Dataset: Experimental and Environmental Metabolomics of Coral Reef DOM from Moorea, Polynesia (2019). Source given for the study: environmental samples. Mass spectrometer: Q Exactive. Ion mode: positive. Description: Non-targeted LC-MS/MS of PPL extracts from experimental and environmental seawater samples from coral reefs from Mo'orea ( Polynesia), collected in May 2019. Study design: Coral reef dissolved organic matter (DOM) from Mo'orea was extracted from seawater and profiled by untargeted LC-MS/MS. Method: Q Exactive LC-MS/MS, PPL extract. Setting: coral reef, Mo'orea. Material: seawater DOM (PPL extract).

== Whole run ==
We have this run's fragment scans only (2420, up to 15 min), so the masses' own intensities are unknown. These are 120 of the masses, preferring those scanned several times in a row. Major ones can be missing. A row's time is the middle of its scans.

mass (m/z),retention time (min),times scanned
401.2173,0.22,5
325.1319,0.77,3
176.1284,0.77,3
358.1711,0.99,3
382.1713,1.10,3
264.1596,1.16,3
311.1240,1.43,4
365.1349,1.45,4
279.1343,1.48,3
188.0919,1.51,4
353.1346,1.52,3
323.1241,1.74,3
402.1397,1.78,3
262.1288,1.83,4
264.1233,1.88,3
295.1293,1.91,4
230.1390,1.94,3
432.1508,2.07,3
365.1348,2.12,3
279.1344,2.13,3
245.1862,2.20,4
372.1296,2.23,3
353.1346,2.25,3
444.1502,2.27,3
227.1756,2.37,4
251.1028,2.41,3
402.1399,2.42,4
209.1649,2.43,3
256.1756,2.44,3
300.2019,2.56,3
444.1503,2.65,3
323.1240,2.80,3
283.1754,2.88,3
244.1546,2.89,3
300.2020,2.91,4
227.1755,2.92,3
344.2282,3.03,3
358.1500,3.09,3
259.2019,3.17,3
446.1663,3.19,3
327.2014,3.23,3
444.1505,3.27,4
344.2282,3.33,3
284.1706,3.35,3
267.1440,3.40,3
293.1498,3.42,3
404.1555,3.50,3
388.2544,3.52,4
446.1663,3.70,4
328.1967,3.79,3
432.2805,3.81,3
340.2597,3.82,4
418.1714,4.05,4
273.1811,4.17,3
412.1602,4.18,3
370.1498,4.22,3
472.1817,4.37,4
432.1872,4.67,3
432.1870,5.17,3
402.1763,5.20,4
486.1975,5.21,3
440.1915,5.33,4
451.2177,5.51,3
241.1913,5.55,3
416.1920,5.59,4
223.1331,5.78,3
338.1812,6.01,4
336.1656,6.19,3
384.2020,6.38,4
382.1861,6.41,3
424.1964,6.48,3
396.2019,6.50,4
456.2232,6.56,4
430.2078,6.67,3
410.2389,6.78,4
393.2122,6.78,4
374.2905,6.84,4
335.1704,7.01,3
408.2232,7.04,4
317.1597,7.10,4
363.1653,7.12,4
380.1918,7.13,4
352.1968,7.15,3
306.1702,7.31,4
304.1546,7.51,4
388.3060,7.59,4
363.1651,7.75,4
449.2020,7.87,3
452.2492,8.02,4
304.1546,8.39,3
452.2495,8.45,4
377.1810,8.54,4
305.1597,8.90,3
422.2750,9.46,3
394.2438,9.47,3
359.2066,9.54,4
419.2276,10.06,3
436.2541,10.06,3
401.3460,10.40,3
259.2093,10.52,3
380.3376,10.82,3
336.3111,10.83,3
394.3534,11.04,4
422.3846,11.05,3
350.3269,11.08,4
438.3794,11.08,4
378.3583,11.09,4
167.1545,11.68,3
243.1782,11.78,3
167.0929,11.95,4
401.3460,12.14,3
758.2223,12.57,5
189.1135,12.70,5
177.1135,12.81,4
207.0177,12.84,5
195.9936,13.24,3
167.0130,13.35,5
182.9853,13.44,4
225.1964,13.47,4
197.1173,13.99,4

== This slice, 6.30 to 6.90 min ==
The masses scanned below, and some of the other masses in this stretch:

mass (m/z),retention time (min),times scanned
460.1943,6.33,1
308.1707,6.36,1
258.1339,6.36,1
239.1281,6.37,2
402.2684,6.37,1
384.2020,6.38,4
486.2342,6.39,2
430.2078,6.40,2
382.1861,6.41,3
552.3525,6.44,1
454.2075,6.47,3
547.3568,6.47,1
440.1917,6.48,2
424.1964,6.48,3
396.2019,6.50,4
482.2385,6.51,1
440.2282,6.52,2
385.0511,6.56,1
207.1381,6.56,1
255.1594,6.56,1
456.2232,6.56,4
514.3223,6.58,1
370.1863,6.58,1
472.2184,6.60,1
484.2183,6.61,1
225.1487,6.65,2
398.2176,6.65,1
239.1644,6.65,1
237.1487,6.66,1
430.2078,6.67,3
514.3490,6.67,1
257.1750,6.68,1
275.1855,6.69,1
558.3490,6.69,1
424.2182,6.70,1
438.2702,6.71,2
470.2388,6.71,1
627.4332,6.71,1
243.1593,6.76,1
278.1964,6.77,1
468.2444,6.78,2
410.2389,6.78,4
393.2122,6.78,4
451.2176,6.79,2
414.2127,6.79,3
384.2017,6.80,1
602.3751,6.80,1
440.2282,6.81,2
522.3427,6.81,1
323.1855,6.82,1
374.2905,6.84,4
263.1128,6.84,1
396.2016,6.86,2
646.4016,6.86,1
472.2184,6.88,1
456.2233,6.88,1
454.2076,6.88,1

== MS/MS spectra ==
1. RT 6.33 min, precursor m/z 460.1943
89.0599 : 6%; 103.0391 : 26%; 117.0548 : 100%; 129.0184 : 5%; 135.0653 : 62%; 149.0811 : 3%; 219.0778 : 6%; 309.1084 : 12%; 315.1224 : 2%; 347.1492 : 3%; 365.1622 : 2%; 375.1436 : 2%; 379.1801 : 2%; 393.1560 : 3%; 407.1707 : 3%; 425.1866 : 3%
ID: Tentative composition C19H30N3O10+.
Peak formulas, by exact mass:
89.0599: C4H9O2+
103.0391: C4H7O3+
117.0548: C5H9O3+
129.0184: C5H5O4+
135.0653: C5H11O4+
309.1084: C14H17N2O6+

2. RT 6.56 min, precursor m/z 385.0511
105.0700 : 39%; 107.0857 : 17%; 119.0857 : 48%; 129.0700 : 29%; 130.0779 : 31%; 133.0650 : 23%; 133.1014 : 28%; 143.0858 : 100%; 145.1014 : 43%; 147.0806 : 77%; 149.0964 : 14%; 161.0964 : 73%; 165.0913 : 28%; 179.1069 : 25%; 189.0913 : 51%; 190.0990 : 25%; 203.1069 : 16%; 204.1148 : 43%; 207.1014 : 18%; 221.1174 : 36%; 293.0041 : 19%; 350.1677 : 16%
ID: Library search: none. Ranked ion formulas (unconfirmed): C16H18O7PS+ 0.24; C17H18ClO6S+ 0.10; C14H18BrN4O4+ 0.09. Fragments with one fitting formula: 165.0913 C10H13O2+, 149.0964 C10H13O+, 145.1014 C11H13+, 143.0858 C11H11+, 133.1014 C10H13+, 129.0700 C10H9+, 119.0857 C9H11+, 107.0857 C8H11+, 105.0700 C8H9+.

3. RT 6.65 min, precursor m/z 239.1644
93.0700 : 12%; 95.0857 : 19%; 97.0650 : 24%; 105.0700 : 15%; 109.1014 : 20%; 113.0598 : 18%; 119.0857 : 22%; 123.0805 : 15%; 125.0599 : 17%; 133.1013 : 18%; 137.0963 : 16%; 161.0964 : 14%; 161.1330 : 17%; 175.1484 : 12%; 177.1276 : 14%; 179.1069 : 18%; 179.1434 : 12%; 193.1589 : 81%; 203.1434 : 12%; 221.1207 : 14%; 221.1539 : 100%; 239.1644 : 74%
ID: The ion is C14H23O3+.
Peak formulas, by exact mass:
93.0700: C7H9+
95.0857: C7H11+
97.0650: C6H9O+
105.0700: C8H9+
109.1014: C8H13+
113.0598: C6H9O2+
119.0857: C9H11+
123.0805: C8H11O+
125.0599: C7H9O2+
133.1013: C10H13+
137.0963: C9H13O+
161.0964: C11H13O+
161.1330: C12H17+
175.1484: C13H19+
177.1276: C12H17O+
179.1069: C11H15O2+
179.1434: C12H19O+
193.1589: C13H21O+
203.1434: C14H19O+
221.1539: C14H21O2+
239.1644: C14H23O3+ (precursor)

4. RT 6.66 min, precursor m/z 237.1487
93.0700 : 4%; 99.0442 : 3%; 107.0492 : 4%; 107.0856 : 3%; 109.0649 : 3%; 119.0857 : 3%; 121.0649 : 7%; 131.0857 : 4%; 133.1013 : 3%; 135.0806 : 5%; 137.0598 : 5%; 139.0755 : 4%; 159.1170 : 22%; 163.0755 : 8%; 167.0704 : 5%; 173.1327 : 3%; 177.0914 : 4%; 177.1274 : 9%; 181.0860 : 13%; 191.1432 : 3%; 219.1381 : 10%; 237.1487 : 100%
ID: Likely formula C14H20O3 ([M+H]+, ion C14H21O3+).
Peak formulas, by exact mass:
93.0700: C7H9+
99.0442: C5H7O2+
107.0492: C7H7O+
107.0856: C8H11+
109.0649: C7H9O+
119.0857: C9H11+
121.0649: C8H9O+
131.0857: C10H11+
133.1013: C10H13+
135.0806: C9H11O+
137.0598: C8H9O2+
139.0755: C8H11O2+
159.1170: C12H15+
163.0755: C10H11O2+
167.0704: C9H11O3+
173.1327: C13H17+
177.0914: C11H13O2+
177.1274: C12H17O+
181.0860: C10H13O3+
191.1432: C13H19O+
219.1381: C14H19O2+
237.1487: C14H21O3+ (precursor)

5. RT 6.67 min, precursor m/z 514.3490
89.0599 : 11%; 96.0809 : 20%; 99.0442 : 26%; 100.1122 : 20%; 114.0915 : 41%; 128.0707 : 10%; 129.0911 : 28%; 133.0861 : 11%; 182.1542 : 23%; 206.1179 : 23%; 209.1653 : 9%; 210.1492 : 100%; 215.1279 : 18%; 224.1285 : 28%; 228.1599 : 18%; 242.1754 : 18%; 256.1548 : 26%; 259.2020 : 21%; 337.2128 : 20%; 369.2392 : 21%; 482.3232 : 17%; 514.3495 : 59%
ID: Likely formula C26H47N3O7 ([M+H]+, ion C26H48N3O7+). Likely class: Fatty Acyls.
Structure candidates for C26H47N3O7 [M+H]+, most likely first:
COC(=O)CCCCCNC(=O)CCCCCNC(=O)CCCCCNC(=O)CCCCC(=O)OC 0.46
something else 0.54
Peak formulas, by exact mass:
96.0809: C6H10N+
99.0442: C5H7O2+
100.1122: C6H14N+
114.0915: C6H12NO+
128.0707: C6H10NO2+
129.0911: C7H13O2+
182.1542: C11H20NO+
206.1179: C12H16NO2+
209.1653: C12H21N2O+
210.1492: C12H20NO2+
215.1279: C11H19O4+
224.1285: C12H18NO3+
228.1599: C12H22NO3+
242.1754: C13H24NO3+
256.1548: C13H22NO4+
259.2020: C13H27N2O3+
337.2128: C18H29N2O4+
369.2392: C19H33N2O5+
482.3232: C25H44N3O6+
514.3495: C26H48N3O7+ (precursor)

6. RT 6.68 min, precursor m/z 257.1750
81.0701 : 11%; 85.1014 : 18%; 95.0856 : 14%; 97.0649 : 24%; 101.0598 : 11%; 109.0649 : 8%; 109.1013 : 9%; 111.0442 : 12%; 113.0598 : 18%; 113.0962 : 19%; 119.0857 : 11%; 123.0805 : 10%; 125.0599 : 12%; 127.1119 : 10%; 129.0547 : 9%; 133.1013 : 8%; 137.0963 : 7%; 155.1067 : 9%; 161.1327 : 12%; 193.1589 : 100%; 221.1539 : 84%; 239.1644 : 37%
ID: The ion is C14H25O4+.
Peak formulas, by exact mass:
81.0701: C6H9+
85.1014: C6H13+
95.0856: C7H11+
97.0649: C6H9O+
101.0598: C5H9O2+
109.0649: C7H9O+
109.1013: C8H13+
111.0442: C6H7O2+
113.0598: C6H9O2+
113.0962: C7H13O+
119.0857: C9H11+
123.0805: C8H11O+
125.0599: C7H9O2+
127.1119: C8H15O+
129.0547: C6H9O3+
133.1013: C10H13+
137.0963: C9H13O+
155.1067: C9H15O2+
161.1327: C12H17+
193.1589: C13H21O+
221.1539: C14H21O2+
239.1644: C14H23O3+

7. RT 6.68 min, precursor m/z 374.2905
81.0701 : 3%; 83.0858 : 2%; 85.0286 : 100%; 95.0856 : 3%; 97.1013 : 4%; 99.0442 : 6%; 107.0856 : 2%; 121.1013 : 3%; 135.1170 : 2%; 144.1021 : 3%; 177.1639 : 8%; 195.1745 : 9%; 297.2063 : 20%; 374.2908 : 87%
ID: Fragments are those of a acylcarnitine. Mass fits CAR 13:0;O, C20H39NO5, as [M+H]+.
Peak formulas, by exact mass:
85.0286: C4H5O2+
97.1013: C7H13+
99.0442: C5H7O2+
177.1639: C13H21+
195.1745: C13H23O+
297.2063: C17H29O4+
374.2908: C20H40NO5+ (precursor)

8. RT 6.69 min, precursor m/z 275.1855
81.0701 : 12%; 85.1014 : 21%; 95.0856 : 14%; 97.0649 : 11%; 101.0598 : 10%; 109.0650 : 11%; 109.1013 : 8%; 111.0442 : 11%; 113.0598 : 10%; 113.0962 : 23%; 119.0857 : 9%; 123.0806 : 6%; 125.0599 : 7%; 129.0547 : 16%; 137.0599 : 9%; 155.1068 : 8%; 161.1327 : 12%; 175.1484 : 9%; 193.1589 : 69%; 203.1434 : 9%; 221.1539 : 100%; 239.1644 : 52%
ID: Likely formula C14H26O5 ([M+H]+, ion C14H27O5+).
Peak formulas, by exact mass:
81.0701: C6H9+
85.1014: C6H13+
95.0856: C7H11+
97.0649: C6H9O+
101.0598: C5H9O2+
109.0650: C7H9O+
109.1013: C8H13+
111.0442: C6H7O2+
113.0598: C6H9O2+
113.0962: C7H13O+
119.0857: C9H11+
123.0806: C8H11O+
125.0599: C7H9O2+
129.0547: C6H9O3+
137.0599: C8H9O2+
155.1068: C9H15O2+
161.1327: C12H17+
175.1484: C13H19+
193.1589: C13H21O+
203.1434: C14H19O+
221.1539: C14H21O2+
239.1644: C14H23O3+

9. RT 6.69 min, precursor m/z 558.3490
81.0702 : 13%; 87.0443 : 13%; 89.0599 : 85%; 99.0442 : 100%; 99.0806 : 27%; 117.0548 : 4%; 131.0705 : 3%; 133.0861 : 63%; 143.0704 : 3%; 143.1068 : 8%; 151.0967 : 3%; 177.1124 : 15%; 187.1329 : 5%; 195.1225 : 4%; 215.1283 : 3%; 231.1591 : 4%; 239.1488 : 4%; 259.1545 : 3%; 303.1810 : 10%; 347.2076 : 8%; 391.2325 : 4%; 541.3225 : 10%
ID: Likely formula C25H48O12 ([M+NH4]+, ion C25H52NO12+).
Peak formulas, by exact mass:
81.0702: C6H9+
87.0443: C4H7O2+
89.0599: C4H9O2+
99.0442: C5H7O2+
99.0806: C6H11O+
133.0861: C6H13O3+
143.1068: C8H15O2+
177.1124: C8H17O4+
187.1329: C10H19O3+
231.1591: C12H23O4+
303.1810: C15H27O6+
541.3225: C25H49O12+

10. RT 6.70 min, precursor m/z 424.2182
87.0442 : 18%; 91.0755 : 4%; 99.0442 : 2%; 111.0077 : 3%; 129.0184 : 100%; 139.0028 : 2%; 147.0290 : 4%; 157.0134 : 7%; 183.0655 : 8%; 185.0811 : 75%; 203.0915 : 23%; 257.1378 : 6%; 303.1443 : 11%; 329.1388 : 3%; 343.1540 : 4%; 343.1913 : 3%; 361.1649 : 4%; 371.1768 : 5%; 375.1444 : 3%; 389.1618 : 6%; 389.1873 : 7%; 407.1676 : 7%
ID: Likely formula C18H30O10 ([M+NH4]+, ion C18H34NO10+).
Peak formulas, by exact mass:
87.0442: C4H7O2+
129.0184: C5H5O4+
147.0290: C5H7O5+
157.0134: C6H5O5+
183.0655: C9H11O4+
185.0811: C9H13O4+
203.0915: C9H15O5+
257.1378: C13H21O5+
303.1443: C14H23O7+

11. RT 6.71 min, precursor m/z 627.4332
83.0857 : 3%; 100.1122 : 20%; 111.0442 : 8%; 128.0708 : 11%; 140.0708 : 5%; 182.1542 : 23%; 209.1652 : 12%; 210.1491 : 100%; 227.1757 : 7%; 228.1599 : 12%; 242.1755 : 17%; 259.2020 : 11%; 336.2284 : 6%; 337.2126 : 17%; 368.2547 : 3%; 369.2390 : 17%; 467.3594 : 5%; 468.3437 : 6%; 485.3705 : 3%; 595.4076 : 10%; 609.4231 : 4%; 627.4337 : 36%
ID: Likely formula C32H58N4O8 ([M+H]+, ion C32H59N4O8+). Likely class: Fatty Acyls.
Peak formulas, by exact mass:
100.1122: C6H14N+
111.0442: C6H7O2+
128.0708: C6H10NO2+
140.0708: C7H10NO2+
182.1542: C11H20NO+
209.1652: C12H21N2O+
210.1491: C12H20NO2+
227.1757: C12H23N2O2+
228.1599: C12H22NO3+
242.1755: C13H24NO3+
259.2020: C13H27N2O3+
336.2284: C18H30N3O3+
337.2126: C18H29N2O4+
369.2390: C19H33N2O5+
468.3437: C25H46N3O5+
595.4076: C31H55N4O7+
609.4231: C32H57N4O7+
627.4337: C32H59N4O8+ (precursor)

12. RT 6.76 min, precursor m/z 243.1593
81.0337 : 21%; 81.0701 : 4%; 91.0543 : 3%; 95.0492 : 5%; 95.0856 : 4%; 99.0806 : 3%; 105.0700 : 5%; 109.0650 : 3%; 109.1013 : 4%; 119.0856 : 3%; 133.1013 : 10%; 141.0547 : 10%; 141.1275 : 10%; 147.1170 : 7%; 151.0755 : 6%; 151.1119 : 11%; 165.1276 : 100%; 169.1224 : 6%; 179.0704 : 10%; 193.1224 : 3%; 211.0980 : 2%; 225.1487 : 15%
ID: The ion is C13H23O4+.
Peak formulas, by exact mass:
81.0337: C5H5O+
81.0701: C6H9+
95.0492: C6H7O+
105.0700: C8H9+
133.1013: C10H13+
141.0547: C7H9O3+
141.1275: C9H17O+
147.1170: C11H15+
151.1119: C10H15O+
165.1276: C11H17O+
169.1224: C10H17O2+
225.1487: C13H21O3+

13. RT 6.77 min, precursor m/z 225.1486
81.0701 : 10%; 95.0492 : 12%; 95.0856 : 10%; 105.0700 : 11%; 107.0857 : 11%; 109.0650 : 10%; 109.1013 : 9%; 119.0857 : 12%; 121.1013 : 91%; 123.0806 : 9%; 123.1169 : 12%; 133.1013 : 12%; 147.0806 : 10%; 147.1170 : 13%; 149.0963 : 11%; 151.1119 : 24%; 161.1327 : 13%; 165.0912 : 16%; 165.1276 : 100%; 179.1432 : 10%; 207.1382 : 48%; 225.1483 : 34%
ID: The ion is C13H21O3+.
Peak formulas, by exact mass:
81.0701: C6H9+
95.0492: C6H7O+
95.0856: C7H11+
105.0700: C8H9+
107.0857: C8H11+
109.0650: C7H9O+
109.1013: C8H13+
119.0857: C9H11+
121.1013: C9H13+
123.0806: C8H11O+
123.1169: C9H15+
133.1013: C10H13+
147.0806: C10H11O+
147.1170: C11H15+
149.0963: C10H13O+
151.1119: C10H15O+
161.1327: C12H17+
165.0912: C10H13O2+
165.1276: C11H17O+
179.1432: C12H19O+
207.1382: C13H19O2+
225.1483: C13H21O3+ (precursor)

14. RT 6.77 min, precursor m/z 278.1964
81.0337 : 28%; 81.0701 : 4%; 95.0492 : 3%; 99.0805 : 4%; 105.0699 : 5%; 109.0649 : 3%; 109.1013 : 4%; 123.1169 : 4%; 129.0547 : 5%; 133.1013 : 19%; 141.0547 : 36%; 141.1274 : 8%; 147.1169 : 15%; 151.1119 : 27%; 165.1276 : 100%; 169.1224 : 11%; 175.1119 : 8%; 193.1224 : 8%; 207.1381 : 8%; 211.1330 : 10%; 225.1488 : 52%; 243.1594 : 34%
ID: Likely formula C13H24O5 ([M+NH4]+, ion C13H28NO5+).
Peak formulas, by exact mass:
81.0337: C5H5O+
99.0805: C6H11O+
105.0699: C8H9+
109.1013: C8H13+
129.0547: C6H9O3+
133.1013: C10H13+
141.0547: C7H9O3+
141.1274: C9H17O+
147.1169: C11H15+
151.1119: C10H15O+
165.1276: C11H17O+
169.1224: C10H17O2+
175.1119: C12H15O+
193.1224: C12H17O2+
207.1381: C13H19O2+
211.1330: C12H19O3+
225.1488: C13H21O3+
243.1594: C13H23O4+

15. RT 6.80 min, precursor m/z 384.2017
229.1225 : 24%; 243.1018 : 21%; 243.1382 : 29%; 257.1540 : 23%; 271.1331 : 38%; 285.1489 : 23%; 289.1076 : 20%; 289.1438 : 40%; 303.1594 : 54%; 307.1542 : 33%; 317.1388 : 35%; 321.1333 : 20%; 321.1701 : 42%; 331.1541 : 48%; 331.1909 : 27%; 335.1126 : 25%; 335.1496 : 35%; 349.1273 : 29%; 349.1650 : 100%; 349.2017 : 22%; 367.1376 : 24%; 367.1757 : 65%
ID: Likely formula C19H26O7 ([M+NH4]+, ion C19H30NO7+).
Peak formulas, by exact mass:
243.1382: C16H19O2+
257.1540: C17H21O2+
271.1331: C17H19O3+
285.1489: C18H21O3+
289.1076: C16H17O5+
289.1438: C17H21O4+
303.1594: C18H23O4+
307.1542: C17H23O5+
317.1388: C18H21O5+
321.1333: C17H21O6+
321.1701: C18H25O5+
331.1541: C19H23O5+
335.1496: C18H23O6+
349.1650: C19H25O6+
367.1757: C19H27O7+

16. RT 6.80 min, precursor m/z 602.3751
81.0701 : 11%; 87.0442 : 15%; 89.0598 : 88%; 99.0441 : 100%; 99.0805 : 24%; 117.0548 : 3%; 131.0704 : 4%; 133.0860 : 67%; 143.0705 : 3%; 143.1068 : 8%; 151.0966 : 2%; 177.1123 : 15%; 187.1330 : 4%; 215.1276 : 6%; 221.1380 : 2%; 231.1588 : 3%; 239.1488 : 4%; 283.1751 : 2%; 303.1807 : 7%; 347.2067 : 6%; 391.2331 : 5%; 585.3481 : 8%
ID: Likely formula C27H52O13 ([M+NH4]+, ion C27H56NO13+).
Peak formulas, by exact mass:
81.0701: C6H9+
87.0442: C4H7O2+
89.0598: C4H9O2+
99.0441: C5H7O2+
99.0805: C6H11O+
131.0704: C6H11O3+
133.0860: C6H13O3+
143.1068: C8H15O2+
177.1123: C8H17O4+
215.1276: C11H19O4+
303.1807: C15H27O6+
585.3481: C27H53O13+

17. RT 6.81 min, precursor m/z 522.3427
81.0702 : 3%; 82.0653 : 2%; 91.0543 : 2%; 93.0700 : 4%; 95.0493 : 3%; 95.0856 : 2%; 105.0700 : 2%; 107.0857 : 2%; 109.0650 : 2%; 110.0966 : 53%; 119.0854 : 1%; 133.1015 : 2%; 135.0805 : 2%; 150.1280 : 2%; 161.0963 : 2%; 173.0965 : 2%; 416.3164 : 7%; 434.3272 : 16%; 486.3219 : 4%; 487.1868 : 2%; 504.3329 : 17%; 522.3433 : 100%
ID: The ion is C29H48NO7+.
Peak formulas, by exact mass:
81.0702: C6H9+
93.0700: C7H9+
95.0493: C6H7O+
95.0856: C7H11+
109.0650: C7H9O+
110.0966: C7H12N+
416.3164: C26H42NO3+
434.3272: C26H44NO4+
486.3219: C29H44NO5+
504.3329: C29H46NO6+
522.3433: C29H48NO7+ (precursor)

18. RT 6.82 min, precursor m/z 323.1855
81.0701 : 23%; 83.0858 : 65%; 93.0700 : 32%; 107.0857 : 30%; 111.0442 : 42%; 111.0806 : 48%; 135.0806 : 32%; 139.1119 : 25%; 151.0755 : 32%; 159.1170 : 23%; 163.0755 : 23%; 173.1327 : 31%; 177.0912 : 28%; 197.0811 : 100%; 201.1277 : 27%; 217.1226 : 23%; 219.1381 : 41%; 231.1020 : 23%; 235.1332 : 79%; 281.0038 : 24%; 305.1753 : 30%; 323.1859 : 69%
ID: The ion is C18H27O5+.
Peak formulas, by exact mass:
81.0701: C6H9+
83.0858: C6H11+
93.0700: C7H9+
107.0857: C8H11+
111.0442: C6H7O2+
111.0806: C7H11O+
135.0806: C9H11O+
139.1119: C9H15O+
151.0755: C9H11O2+
159.1170: C12H15+
163.0755: C10H11O2+
173.1327: C13H17+
177.0912: C11H13O2+
197.0811: C10H13O4+
201.1277: C14H17O+
217.1226: C14H17O2+
219.1381: C14H19O2+
235.1332: C14H19O3+
305.1753: C18H25O4+
323.1859: C18H27O5+ (precursor)

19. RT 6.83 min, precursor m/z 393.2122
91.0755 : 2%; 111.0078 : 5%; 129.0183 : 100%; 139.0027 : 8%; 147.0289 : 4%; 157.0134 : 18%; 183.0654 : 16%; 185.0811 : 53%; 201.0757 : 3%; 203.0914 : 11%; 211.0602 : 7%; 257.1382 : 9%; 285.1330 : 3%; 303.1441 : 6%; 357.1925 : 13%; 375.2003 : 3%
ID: Likely formula C18H32O9 ([M+H]+, ion C18H33O9+).
Peak formulas, by exact mass:
111.0078: C5H3O3+
129.0183: C5H5O4+
147.0289: C5H7O5+
157.0134: C6H5O5+
183.0654: C9H11O4+
185.0811: C9H13O4+
203.0914: C9H15O5+
211.0602: C10H11O5+
257.1382: C13H21O5+
303.1441: C14H23O7+

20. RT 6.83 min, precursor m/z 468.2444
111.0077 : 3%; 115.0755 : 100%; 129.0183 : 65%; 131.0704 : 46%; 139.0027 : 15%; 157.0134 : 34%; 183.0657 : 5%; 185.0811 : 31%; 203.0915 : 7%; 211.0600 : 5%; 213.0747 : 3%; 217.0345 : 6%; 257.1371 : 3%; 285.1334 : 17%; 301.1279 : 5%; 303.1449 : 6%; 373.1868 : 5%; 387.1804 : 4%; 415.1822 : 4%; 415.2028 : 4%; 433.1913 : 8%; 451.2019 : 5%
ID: Likely formula C20H34O11 ([M+NH4]+, ion C20H38NO11+). Likely class: Carboxylic acids and derivatives.
Peak formulas, by exact mass:
115.0755: C6H11O2+
129.0183: C5H5O4+
131.0704: C6H11O3+
157.0134: C6H5O5+
183.0657: C9H11O4+
185.0811: C9H13O4+
203.0915: C9H15O5+
211.0600: C10H11O5+
217.0345: C8H9O7+
303.1449: C14H23O7+
373.1868: C18H29O8+

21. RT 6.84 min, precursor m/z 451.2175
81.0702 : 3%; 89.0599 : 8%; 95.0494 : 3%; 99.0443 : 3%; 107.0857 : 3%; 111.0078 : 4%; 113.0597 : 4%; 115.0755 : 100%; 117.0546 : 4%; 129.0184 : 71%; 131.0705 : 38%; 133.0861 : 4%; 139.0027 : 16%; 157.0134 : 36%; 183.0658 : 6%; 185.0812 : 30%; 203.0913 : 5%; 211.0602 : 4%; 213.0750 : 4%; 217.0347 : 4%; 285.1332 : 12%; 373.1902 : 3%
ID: Comes out with scan 20, and together they fit one molecule, C20H34O11, as [M+NH4]+ there and [M+H]+ here. The ion is then C20H35O11+.
Peak formulas, by exact mass:
89.0599: C4H9O2+
111.0078: C5H3O3+
113.0597: C6H9O2+
115.0755: C6H11O2+
117.0546: C5H9O3+
129.0184: C5H5O4+
131.0705: C6H11O3+
133.0861: C6H13O3+
157.0134: C6H5O5+
183.0658: C9H11O4+
185.0812: C9H13O4+
203.0913: C9H15O5+
211.0602: C10H11O5+
217.0347: C8H9O7+
285.1332: C14H21O6+

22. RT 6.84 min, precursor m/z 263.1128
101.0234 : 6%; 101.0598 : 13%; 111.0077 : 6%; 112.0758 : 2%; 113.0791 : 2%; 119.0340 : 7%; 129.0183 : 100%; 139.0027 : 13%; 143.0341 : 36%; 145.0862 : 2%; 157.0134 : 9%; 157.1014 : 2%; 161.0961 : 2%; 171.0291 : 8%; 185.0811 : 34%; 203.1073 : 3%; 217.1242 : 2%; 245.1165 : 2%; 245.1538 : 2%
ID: Likely formula C11H18O7 ([M+H]+, ion C11H19O7+). Likely class: Carboxylic acids and derivatives.
Structure candidates for C11H18O7 [M+H]+, most likely first:
CCCCOC(=O)CC(O)(CC(=O)OC)C(=O)O (in silico) 0.05
CCCCOC(=O)CC(O)(CC(=O)O)C(=O)OC (in silico) 0.04
CCCOC(=O)CC(O)(CC(=O)OC)C(=O)OC 0.03
something else 0.88
Peak formulas, by exact mass:
101.0234: C4H5O3+
101.0598: C5H9O2+
111.0077: C5H3O3+
119.0340: C4H7O4+
129.0183: C5H5O4+
143.0341: C6H7O4+
185.0811: C9H13O4+

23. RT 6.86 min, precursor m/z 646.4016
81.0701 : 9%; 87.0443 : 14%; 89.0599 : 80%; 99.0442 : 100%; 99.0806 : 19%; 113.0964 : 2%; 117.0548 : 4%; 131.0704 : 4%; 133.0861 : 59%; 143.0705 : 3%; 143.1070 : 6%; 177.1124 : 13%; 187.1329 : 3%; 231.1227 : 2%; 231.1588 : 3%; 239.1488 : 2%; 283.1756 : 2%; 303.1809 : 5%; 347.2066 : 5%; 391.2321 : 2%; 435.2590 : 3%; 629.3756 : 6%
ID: Likely formula C29H56O14 ([M+NH4]+, ion C29H60NO14+). Likely class: Carboxylic acids and derivatives.
Structure candidates for C29H56O14 [M+NH4]+, most likely first:
C#CCOCCOCCOCCOCCOCCOCCOCCOCCOCCOCCOCCOCCOCCO 0.21
something else 0.79
Peak formulas, by exact mass:
81.0701: C6H9+
87.0443: C4H7O2+
89.0599: C4H9O2+
99.0442: C5H7O2+
99.0806: C6H11O+
117.0548: C5H9O3+
133.0861: C6H13O3+
143.1070: C8H15O2+
177.1124: C8H17O4+
303.1809: C15H27O6+
347.2066: C17H31O7+
629.3756: C29H57O14+

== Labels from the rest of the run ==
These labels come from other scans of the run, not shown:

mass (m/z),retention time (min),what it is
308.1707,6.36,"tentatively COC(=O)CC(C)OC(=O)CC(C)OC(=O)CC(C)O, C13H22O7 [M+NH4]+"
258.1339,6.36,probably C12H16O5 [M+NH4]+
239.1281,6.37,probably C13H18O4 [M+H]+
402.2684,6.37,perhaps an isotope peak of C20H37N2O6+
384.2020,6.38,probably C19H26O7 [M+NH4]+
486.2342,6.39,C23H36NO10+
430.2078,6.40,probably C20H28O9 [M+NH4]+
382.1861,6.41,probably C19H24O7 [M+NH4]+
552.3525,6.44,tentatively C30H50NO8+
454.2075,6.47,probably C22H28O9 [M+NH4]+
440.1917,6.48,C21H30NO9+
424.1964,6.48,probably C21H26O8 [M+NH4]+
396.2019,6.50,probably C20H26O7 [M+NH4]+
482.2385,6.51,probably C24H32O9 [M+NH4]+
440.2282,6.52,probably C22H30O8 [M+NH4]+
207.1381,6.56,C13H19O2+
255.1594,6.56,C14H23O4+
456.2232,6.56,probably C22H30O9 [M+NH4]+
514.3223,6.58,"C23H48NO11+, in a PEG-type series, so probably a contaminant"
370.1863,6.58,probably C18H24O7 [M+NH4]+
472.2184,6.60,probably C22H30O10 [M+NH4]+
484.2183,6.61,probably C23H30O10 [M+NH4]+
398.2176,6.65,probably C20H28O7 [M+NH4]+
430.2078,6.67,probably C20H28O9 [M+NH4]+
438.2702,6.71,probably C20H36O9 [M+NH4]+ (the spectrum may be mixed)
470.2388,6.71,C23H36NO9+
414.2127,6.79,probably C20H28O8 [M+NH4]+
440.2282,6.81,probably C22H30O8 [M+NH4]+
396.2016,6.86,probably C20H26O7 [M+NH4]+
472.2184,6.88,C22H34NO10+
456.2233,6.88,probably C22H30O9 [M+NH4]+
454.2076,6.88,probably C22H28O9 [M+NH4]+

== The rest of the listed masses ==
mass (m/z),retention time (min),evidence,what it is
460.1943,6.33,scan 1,tentatively C19H30N3O10+
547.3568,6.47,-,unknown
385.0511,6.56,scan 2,unknown
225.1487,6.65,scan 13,C13H21O3+
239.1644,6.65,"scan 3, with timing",probably [M+H-2H2O]+ of the molecule that gives 275.1855 (C14H26O5)
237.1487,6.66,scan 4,probably C14H20O3 [M+H]+
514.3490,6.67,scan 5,probably C26H47N3O7 [M+H]+
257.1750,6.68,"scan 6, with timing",probably [M+H-H2O]+ of the molecule that gives 275.1855 (C14H26O5)
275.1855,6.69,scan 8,probably C14H26O5 [M+H]+
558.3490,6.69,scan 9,"probably C25H48O12 [M+NH4]+, in a PEG-type series, so probably a contaminant"
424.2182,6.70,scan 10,probably C18H30O10 [M+NH4]+
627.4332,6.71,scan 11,probably C32H58N4O8 [M+H]+
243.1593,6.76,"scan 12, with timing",probably [M+H-H2O]+ of the molecule that gives 278.1964 (C13H24O5)
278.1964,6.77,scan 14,probably C13H24O5 [M+NH4]+
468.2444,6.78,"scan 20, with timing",probably [M+NH4]+ of the molecule that gives 451.2176 (C20H34O11)
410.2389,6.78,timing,probably [M+NH4]+ of the molecule that gives 393.2122 (C18H32O9)
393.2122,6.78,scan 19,probably C18H32O9 [M+H]+
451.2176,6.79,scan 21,probably C20H34O11 [M+H]+
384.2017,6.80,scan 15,probably C19H26O7 [M+NH4]+
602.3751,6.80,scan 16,"probably C27H52O13 [M+NH4]+, in a PEG-type series, so probably a contaminant"
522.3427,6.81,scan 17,C29H48NO7+
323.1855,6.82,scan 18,C18H27O5+
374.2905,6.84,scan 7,"CAR 13:0;O, C20H39NO5 [M+H]+"
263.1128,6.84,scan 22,probably C11H18O7 [M+H]+
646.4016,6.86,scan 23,"probably C29H56O14 [M+NH4]+, in a PEG-type series, so probably a contaminant"

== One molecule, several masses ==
- At 6.69 min, 3 masses probably come from one molecule, C14H26O5: 275.1855 [M+H]+, 257.1750 [M+H-H2O]+ and 239.1644 [M+H-2H2O]+.
- At 6.77 min, 2 masses probably come from one molecule, C13H24O5: 278.1964 [M+NH4]+ and 243.1593 [M+H-H2O]+.
- At 6.78 min, 2 masses probably come from one molecule, C18H32O9: 393.2122 [M+H]+ and 410.2389 [M+NH4]+.
- At 6.79 min, 2 masses probably come from one molecule, C20H34O11: 451.2176 [M+H]+ and 468.2444 [M+NH4]+.